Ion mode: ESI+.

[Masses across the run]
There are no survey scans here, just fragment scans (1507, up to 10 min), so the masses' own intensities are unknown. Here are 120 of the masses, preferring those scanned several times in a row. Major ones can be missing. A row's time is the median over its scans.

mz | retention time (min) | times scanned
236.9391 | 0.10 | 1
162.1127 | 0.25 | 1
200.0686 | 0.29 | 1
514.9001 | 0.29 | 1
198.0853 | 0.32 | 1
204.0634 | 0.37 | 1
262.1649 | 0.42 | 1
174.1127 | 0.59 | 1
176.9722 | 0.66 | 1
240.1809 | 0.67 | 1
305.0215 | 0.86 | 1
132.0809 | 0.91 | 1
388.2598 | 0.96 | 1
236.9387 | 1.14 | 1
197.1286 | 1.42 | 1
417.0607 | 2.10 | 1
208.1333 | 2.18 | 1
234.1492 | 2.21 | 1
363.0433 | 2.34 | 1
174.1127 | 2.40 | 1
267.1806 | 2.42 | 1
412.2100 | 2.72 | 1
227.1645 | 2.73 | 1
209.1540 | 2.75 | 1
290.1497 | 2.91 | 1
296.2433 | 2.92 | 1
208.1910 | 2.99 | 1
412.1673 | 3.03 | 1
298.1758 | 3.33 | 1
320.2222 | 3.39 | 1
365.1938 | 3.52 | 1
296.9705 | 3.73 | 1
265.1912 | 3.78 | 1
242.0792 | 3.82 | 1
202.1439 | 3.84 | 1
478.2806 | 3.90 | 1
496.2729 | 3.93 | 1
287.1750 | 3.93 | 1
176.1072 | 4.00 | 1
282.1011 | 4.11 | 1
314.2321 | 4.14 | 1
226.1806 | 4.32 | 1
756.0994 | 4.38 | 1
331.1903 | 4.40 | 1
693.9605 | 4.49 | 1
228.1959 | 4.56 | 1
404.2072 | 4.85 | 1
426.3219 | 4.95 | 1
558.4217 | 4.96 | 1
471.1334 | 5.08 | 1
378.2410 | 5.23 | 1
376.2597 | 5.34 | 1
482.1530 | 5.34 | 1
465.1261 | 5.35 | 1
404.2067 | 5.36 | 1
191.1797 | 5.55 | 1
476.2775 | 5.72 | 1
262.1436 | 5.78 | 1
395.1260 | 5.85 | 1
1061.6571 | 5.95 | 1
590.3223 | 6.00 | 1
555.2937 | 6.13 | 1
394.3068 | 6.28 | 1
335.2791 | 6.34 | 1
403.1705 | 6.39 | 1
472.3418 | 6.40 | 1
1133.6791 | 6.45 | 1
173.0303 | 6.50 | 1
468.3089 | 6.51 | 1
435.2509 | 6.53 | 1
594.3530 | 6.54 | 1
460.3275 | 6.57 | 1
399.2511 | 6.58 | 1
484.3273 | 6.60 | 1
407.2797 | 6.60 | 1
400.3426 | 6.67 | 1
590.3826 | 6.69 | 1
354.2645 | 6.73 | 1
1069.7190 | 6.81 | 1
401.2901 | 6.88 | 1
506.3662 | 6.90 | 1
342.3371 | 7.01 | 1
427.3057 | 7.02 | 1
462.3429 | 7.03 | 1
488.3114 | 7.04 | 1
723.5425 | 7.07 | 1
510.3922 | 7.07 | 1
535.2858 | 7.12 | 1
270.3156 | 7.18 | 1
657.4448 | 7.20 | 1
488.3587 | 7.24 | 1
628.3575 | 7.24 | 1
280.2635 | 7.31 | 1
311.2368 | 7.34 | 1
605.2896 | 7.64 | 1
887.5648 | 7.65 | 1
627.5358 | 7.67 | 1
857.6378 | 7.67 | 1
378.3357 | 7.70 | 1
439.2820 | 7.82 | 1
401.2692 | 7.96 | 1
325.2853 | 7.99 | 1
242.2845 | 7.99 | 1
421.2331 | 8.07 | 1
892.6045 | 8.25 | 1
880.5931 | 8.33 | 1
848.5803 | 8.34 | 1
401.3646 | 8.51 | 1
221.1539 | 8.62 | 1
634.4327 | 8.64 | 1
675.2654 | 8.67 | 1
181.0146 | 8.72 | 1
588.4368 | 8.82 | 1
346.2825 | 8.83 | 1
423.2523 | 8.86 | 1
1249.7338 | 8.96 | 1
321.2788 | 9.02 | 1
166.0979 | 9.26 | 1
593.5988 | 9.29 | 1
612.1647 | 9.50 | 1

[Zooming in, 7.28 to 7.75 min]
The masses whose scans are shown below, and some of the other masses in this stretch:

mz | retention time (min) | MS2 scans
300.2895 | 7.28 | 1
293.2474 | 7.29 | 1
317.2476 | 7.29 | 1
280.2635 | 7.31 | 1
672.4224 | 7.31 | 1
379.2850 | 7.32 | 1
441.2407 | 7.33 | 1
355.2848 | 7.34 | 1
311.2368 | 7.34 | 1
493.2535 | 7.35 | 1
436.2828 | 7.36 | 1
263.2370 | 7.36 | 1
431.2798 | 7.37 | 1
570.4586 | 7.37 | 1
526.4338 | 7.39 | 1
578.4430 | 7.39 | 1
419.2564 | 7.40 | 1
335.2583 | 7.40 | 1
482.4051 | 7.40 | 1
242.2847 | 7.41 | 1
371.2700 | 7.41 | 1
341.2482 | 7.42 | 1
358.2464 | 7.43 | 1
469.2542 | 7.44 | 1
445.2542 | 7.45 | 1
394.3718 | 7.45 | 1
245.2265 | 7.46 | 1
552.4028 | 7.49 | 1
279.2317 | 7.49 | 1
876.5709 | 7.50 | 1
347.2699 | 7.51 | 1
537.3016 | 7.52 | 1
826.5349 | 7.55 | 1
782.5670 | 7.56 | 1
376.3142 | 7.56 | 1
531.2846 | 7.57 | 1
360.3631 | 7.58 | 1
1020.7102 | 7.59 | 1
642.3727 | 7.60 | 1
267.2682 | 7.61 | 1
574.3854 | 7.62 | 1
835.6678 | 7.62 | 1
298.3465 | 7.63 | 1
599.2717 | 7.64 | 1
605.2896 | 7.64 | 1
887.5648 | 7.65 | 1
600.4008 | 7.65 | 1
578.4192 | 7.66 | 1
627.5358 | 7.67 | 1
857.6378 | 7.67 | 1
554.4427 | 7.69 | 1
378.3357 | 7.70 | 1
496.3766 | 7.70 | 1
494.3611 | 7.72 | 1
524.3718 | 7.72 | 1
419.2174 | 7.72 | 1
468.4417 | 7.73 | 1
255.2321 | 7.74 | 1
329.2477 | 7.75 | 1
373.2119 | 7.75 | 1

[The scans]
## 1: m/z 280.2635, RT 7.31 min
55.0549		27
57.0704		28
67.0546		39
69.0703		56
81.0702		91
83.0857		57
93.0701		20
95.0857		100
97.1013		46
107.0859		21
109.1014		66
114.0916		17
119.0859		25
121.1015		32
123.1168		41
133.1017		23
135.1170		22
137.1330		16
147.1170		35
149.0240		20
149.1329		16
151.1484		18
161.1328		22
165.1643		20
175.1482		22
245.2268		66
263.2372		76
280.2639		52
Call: Tentatively the lipid FA 18:2 amide (C18H33NO, [M+H]+).

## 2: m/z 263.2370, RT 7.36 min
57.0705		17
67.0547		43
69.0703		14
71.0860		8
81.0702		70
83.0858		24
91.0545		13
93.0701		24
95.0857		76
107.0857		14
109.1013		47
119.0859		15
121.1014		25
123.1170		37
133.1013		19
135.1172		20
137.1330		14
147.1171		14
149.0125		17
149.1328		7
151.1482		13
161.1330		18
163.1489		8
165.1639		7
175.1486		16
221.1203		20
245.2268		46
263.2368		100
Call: Appears at about the same time as scan 1, and the two masses fit one molecule, C18H33NO, as [M+H]+ there and [M+H-NH3]+ here. So this ion is probably C18H31O+.

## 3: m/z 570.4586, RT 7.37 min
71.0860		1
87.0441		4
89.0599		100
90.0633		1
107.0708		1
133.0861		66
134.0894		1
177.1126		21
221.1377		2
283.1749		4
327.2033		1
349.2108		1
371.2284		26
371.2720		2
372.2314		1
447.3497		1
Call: Ion C29H64NO9+, likely [M+NH4]+ of C29H60O9; structure open. Likely class: Organooxygen compounds.
Ranked candidates for C29H60O9 [M+NH4]+:
  CCCCCCCCCCCC(C)OCCOCCOCCOCCOCCOCCOCCOCCO, p=0.26
  CCCCCCCCCCCCCOCCOCCOCCOCCOCCOCCOCCOCCO, p=0.14
  CCCCCCCCCCC(CC)OCCOCCOCCOCCOCCOCCOCCOCCO (in silico), p=0.04
  CCCCCCC(CCCCCC)OCCOCCOCCOCCOCCOCCOCCOCCO (in silico), p=0.03
  none of these, p=0.53

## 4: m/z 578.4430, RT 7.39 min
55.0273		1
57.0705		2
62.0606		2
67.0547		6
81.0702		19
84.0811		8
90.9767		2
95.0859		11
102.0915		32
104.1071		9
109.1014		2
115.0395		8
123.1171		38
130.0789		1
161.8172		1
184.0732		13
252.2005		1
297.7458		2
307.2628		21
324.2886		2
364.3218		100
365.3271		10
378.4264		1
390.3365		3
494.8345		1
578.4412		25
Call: Ion formula probably C34H60NO6+.

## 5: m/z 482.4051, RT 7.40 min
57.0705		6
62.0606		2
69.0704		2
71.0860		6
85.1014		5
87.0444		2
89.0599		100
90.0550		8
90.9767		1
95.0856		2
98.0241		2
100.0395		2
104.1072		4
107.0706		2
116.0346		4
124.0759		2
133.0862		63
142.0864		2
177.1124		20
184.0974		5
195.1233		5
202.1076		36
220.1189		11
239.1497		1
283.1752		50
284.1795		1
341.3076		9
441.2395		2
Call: Ion formula C25H56NO7+; adduct and structure open. Likely class: Organooxygen compounds.

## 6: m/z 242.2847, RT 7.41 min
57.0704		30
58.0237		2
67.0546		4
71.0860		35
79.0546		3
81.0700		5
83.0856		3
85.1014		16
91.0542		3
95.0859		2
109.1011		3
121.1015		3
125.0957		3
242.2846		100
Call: Ion formula C16H36N+; adduct and structure open.

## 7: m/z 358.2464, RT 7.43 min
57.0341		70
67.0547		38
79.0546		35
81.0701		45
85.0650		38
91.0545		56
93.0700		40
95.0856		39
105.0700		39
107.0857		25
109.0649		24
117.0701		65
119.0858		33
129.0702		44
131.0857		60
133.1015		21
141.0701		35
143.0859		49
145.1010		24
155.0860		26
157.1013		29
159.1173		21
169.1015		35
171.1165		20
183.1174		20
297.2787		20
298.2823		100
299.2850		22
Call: Fragments with one fitting formula: 143.0859 C11H11+, 131.0857 C10H11+, 117.0701 C9H9+, 91.0545 C7H7+, 57.0341 C3H5O+.

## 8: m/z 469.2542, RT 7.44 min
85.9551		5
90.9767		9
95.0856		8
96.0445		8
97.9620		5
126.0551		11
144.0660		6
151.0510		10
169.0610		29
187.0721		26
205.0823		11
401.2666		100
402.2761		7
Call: Formula candidates: C23H37N2O8+, score 0.51. Fragments with one fitting formula: 169.0610 C7H9N2O3+, 144.0660 C6H10NO3+, 126.0551 C6H8NO2+, 96.0445 C5H6NO+, 95.0856 C7H11+.

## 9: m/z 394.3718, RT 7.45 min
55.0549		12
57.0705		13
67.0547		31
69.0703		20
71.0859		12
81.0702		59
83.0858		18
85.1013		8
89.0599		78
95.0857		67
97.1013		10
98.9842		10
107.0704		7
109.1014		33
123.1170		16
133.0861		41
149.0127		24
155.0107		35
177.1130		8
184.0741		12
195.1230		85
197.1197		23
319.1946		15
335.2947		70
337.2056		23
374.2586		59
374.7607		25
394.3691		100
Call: Fragments with one fitting formula: 133.0861 C6H13O3+, 109.1014 C8H13+, 95.0857 C7H11+, 89.0599 C4H9O2+, 81.0702 C6H9+.

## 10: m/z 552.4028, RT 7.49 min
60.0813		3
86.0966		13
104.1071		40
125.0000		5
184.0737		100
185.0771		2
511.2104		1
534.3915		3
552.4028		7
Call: Lipid: LPC 20:0 (C28H58NO7P, [M+H]+). The spectrum gives chain length, not branching or attachment site.

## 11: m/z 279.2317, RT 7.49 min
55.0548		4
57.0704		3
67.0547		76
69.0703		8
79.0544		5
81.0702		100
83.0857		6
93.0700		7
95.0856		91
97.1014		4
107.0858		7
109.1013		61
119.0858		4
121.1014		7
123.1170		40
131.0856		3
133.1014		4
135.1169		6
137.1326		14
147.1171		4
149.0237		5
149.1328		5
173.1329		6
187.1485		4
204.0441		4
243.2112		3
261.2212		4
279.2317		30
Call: Ion formula C18H31O2+; adduct and structure open.

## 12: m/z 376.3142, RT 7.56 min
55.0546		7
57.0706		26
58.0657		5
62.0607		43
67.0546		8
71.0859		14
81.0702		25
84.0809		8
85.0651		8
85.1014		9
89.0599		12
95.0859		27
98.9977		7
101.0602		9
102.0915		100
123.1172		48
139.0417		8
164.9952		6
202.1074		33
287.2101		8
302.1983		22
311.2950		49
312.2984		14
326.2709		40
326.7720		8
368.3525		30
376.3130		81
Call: Fragments with one fitting formula: 123.1172 C9H15+, 102.0915 C5H12NO+, 95.0859 C7H11+, 62.0607 C2H8NO+, 57.0706 C4H9+.

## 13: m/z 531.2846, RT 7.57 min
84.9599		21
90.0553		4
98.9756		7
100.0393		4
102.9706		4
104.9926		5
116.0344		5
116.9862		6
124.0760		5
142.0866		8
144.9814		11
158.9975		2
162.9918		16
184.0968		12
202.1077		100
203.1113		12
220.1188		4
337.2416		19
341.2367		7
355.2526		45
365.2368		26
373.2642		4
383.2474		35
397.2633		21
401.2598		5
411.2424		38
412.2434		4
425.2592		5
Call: Mass differences fit C6H8O6 to 355.2526. Fragments with one fitting formula: 142.0866 C7H12NO2+, 124.0760 C7H10NO+, 116.0344 C4H6NO3+.

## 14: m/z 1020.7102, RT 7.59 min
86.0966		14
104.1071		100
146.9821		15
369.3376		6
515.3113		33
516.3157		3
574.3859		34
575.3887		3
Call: Fragments with one fitting formula: 104.1071 C5H14NO+, 86.0966 C5H12N+.

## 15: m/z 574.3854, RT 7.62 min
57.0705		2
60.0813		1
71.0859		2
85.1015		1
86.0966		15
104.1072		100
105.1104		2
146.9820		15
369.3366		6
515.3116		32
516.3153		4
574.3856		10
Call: Ion formula C28H58NNaO7P+; adduct and structure open. Likely class: Glycerophospholipids.

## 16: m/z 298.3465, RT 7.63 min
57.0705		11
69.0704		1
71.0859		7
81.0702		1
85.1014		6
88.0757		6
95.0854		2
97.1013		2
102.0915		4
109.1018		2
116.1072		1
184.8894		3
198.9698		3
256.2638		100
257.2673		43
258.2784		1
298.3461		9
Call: Ion formula probably C20H44N+. Some main peaks are unassigned, so the spectrum may be mixed.

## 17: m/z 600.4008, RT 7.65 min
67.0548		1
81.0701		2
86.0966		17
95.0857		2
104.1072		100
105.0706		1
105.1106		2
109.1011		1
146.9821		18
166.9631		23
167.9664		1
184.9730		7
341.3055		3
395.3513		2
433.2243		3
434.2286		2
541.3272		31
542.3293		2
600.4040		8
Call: [M+Na]+ of LPC 22:1, C30H60NO7P.

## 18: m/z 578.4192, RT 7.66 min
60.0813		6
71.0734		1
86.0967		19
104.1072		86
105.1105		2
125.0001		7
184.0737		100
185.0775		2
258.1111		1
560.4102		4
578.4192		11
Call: Comes out with scan 17, and the two masses fit one molecule, C30H60NO7P, as [M+Na]+ there and [M+H]+ here. Level 3: LPC 22:1 | C30H60NO7P | [M+H]+. The chain is known only by its carbons and double bonds.

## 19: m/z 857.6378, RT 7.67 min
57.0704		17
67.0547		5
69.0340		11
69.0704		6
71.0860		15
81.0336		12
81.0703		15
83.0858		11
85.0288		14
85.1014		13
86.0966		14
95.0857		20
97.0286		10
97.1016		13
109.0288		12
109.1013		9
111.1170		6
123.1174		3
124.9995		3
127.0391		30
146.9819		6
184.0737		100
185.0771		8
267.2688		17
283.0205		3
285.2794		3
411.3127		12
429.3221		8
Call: Fragments with one fitting formula: 127.0391 C6H7O3+, 95.0857 C7H11+, 81.0703 C6H9+, 71.0860 C5H11+, 57.0704 C4H9+.

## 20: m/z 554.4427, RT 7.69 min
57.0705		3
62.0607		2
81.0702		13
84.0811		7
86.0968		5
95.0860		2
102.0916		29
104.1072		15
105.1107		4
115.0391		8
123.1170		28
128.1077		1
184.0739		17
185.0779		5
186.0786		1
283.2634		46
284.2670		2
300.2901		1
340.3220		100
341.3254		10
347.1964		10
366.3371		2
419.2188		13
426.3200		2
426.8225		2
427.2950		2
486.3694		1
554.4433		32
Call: Ion formula C32H60NO6+; adduct and structure open.

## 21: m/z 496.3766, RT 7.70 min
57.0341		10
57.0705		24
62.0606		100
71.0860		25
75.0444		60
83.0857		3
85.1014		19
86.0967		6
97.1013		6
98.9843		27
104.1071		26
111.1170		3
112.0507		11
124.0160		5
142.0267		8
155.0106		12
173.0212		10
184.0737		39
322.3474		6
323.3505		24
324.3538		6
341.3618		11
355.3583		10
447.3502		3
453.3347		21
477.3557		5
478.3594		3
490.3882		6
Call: Ion formula C25H55NO6P+; adduct and structure open.

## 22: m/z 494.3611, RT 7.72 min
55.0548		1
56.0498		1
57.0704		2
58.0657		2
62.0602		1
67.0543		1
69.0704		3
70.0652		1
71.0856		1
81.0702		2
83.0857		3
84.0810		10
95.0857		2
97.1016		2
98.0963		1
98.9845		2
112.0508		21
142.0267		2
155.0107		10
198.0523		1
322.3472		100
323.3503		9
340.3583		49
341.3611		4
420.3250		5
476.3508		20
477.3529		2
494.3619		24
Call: Level 3: C25H52NO6P | [M+H]+ | LPE O-20:1 or isomer. Double-bond position and branching are not determined.

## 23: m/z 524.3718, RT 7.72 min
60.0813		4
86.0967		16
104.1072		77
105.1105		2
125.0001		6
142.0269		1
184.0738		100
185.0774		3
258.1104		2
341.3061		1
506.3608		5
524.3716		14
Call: Fragments are those of a lysophosphatidylcholine. Mass fits LPC 18:0, C26H54NO7P, as [M+H]+.

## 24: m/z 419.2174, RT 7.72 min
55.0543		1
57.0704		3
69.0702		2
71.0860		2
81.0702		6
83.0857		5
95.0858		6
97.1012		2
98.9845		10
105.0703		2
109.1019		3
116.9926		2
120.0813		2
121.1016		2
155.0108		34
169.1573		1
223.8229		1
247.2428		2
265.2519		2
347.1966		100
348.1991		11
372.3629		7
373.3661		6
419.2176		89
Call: Fragments with one fitting formula: 95.0858 C7H11+, 83.0857 C6H11+, 81.0702 C6H9+.

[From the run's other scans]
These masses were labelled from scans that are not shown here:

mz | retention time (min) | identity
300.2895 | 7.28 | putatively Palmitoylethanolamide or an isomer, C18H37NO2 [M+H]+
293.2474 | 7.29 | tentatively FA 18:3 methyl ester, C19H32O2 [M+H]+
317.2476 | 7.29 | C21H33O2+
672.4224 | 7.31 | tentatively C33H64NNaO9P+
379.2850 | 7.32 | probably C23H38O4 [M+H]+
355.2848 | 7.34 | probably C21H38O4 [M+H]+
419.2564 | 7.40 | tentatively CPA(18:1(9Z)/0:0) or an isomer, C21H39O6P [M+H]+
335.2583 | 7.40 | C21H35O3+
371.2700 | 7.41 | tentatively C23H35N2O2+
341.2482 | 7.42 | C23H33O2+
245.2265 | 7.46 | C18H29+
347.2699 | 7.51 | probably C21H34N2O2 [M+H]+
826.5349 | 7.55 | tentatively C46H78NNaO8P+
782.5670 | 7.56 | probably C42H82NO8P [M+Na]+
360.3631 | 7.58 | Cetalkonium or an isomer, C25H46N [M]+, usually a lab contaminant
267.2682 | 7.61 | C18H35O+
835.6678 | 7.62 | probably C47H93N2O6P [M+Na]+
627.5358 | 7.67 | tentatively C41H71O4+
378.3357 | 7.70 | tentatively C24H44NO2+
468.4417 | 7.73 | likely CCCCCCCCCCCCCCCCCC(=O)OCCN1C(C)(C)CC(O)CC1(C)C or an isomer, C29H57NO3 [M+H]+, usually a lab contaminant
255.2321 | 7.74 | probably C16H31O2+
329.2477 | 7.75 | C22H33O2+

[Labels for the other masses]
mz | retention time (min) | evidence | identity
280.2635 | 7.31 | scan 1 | tentatively FA 18:2 amide, C18H33NO [M+H]+
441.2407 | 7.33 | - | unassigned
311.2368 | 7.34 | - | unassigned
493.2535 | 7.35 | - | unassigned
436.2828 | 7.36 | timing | probably [M+NH4]+ of the molecule that gives 419.2564 (tentatively CPA(18:1(9Z)/0:0) or an isomer)
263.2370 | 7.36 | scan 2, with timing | probably [M+H-NH3]+ of the molecule that gives 280.2635 (tentatively FA 18:2 amide)
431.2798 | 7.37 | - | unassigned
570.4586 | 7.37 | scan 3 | probably C29H60O9 [M+NH4]+
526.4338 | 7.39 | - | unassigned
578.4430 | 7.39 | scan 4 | tentatively C34H60NO6+
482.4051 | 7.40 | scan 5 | C25H56NO7+
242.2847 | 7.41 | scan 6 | C16H36N+
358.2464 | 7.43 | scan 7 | unassigned
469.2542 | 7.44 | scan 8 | unassigned
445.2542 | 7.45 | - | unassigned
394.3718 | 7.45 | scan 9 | unassigned
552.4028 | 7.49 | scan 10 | LPC 20:0, C28H58NO7P [M+H]+
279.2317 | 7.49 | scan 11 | C18H31O2+
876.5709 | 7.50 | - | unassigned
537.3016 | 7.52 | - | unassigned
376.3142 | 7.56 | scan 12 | unassigned
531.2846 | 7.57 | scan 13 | unassigned
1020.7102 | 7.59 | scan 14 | unassigned
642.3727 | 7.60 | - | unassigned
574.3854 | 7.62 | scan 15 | C28H58NNaO7P+
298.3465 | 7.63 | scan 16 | tentatively C20H44N+ (the spectrum may be mixed)
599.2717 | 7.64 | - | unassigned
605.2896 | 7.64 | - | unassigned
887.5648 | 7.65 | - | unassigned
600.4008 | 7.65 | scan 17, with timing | probably [M+Na]+ of the molecule that gives 578.4192 (LPC 22:1)
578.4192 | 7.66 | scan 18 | LPC 22:1, C30H60NO7P [M+H]+
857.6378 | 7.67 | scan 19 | unassigned
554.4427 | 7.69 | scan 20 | C32H60NO6+
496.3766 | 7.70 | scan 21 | C25H55NO6P+
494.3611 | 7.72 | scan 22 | tentatively LPE O-20:1 or an isomer, C25H52NO6P [M+H]+
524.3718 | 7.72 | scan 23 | LPC 18:0, C26H54NO7P [M+H]+
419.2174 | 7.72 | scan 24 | unassigned
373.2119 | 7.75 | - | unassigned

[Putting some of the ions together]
- At 7.31 min, 2 masses probably come from one molecule, tentatively FA 18:2 amide (C18H33NO): 280.2635 [M+H]+ and 263.2370 [M+H-NH3]+.
- At 7.40 min, 2 masses probably come from one molecule, tentatively CPA(18:1(9Z)/0:0) or an isomer (C21H39O6P): 419.2564 [M+H]+ and 436.2828 [M+NH4]+.
- At 7.66 min, 2 masses probably come from one molecule, LPC 22:1 (C30H60NO7P): 578.4192 [M+H]+ and 600.4008 [M+Na]+.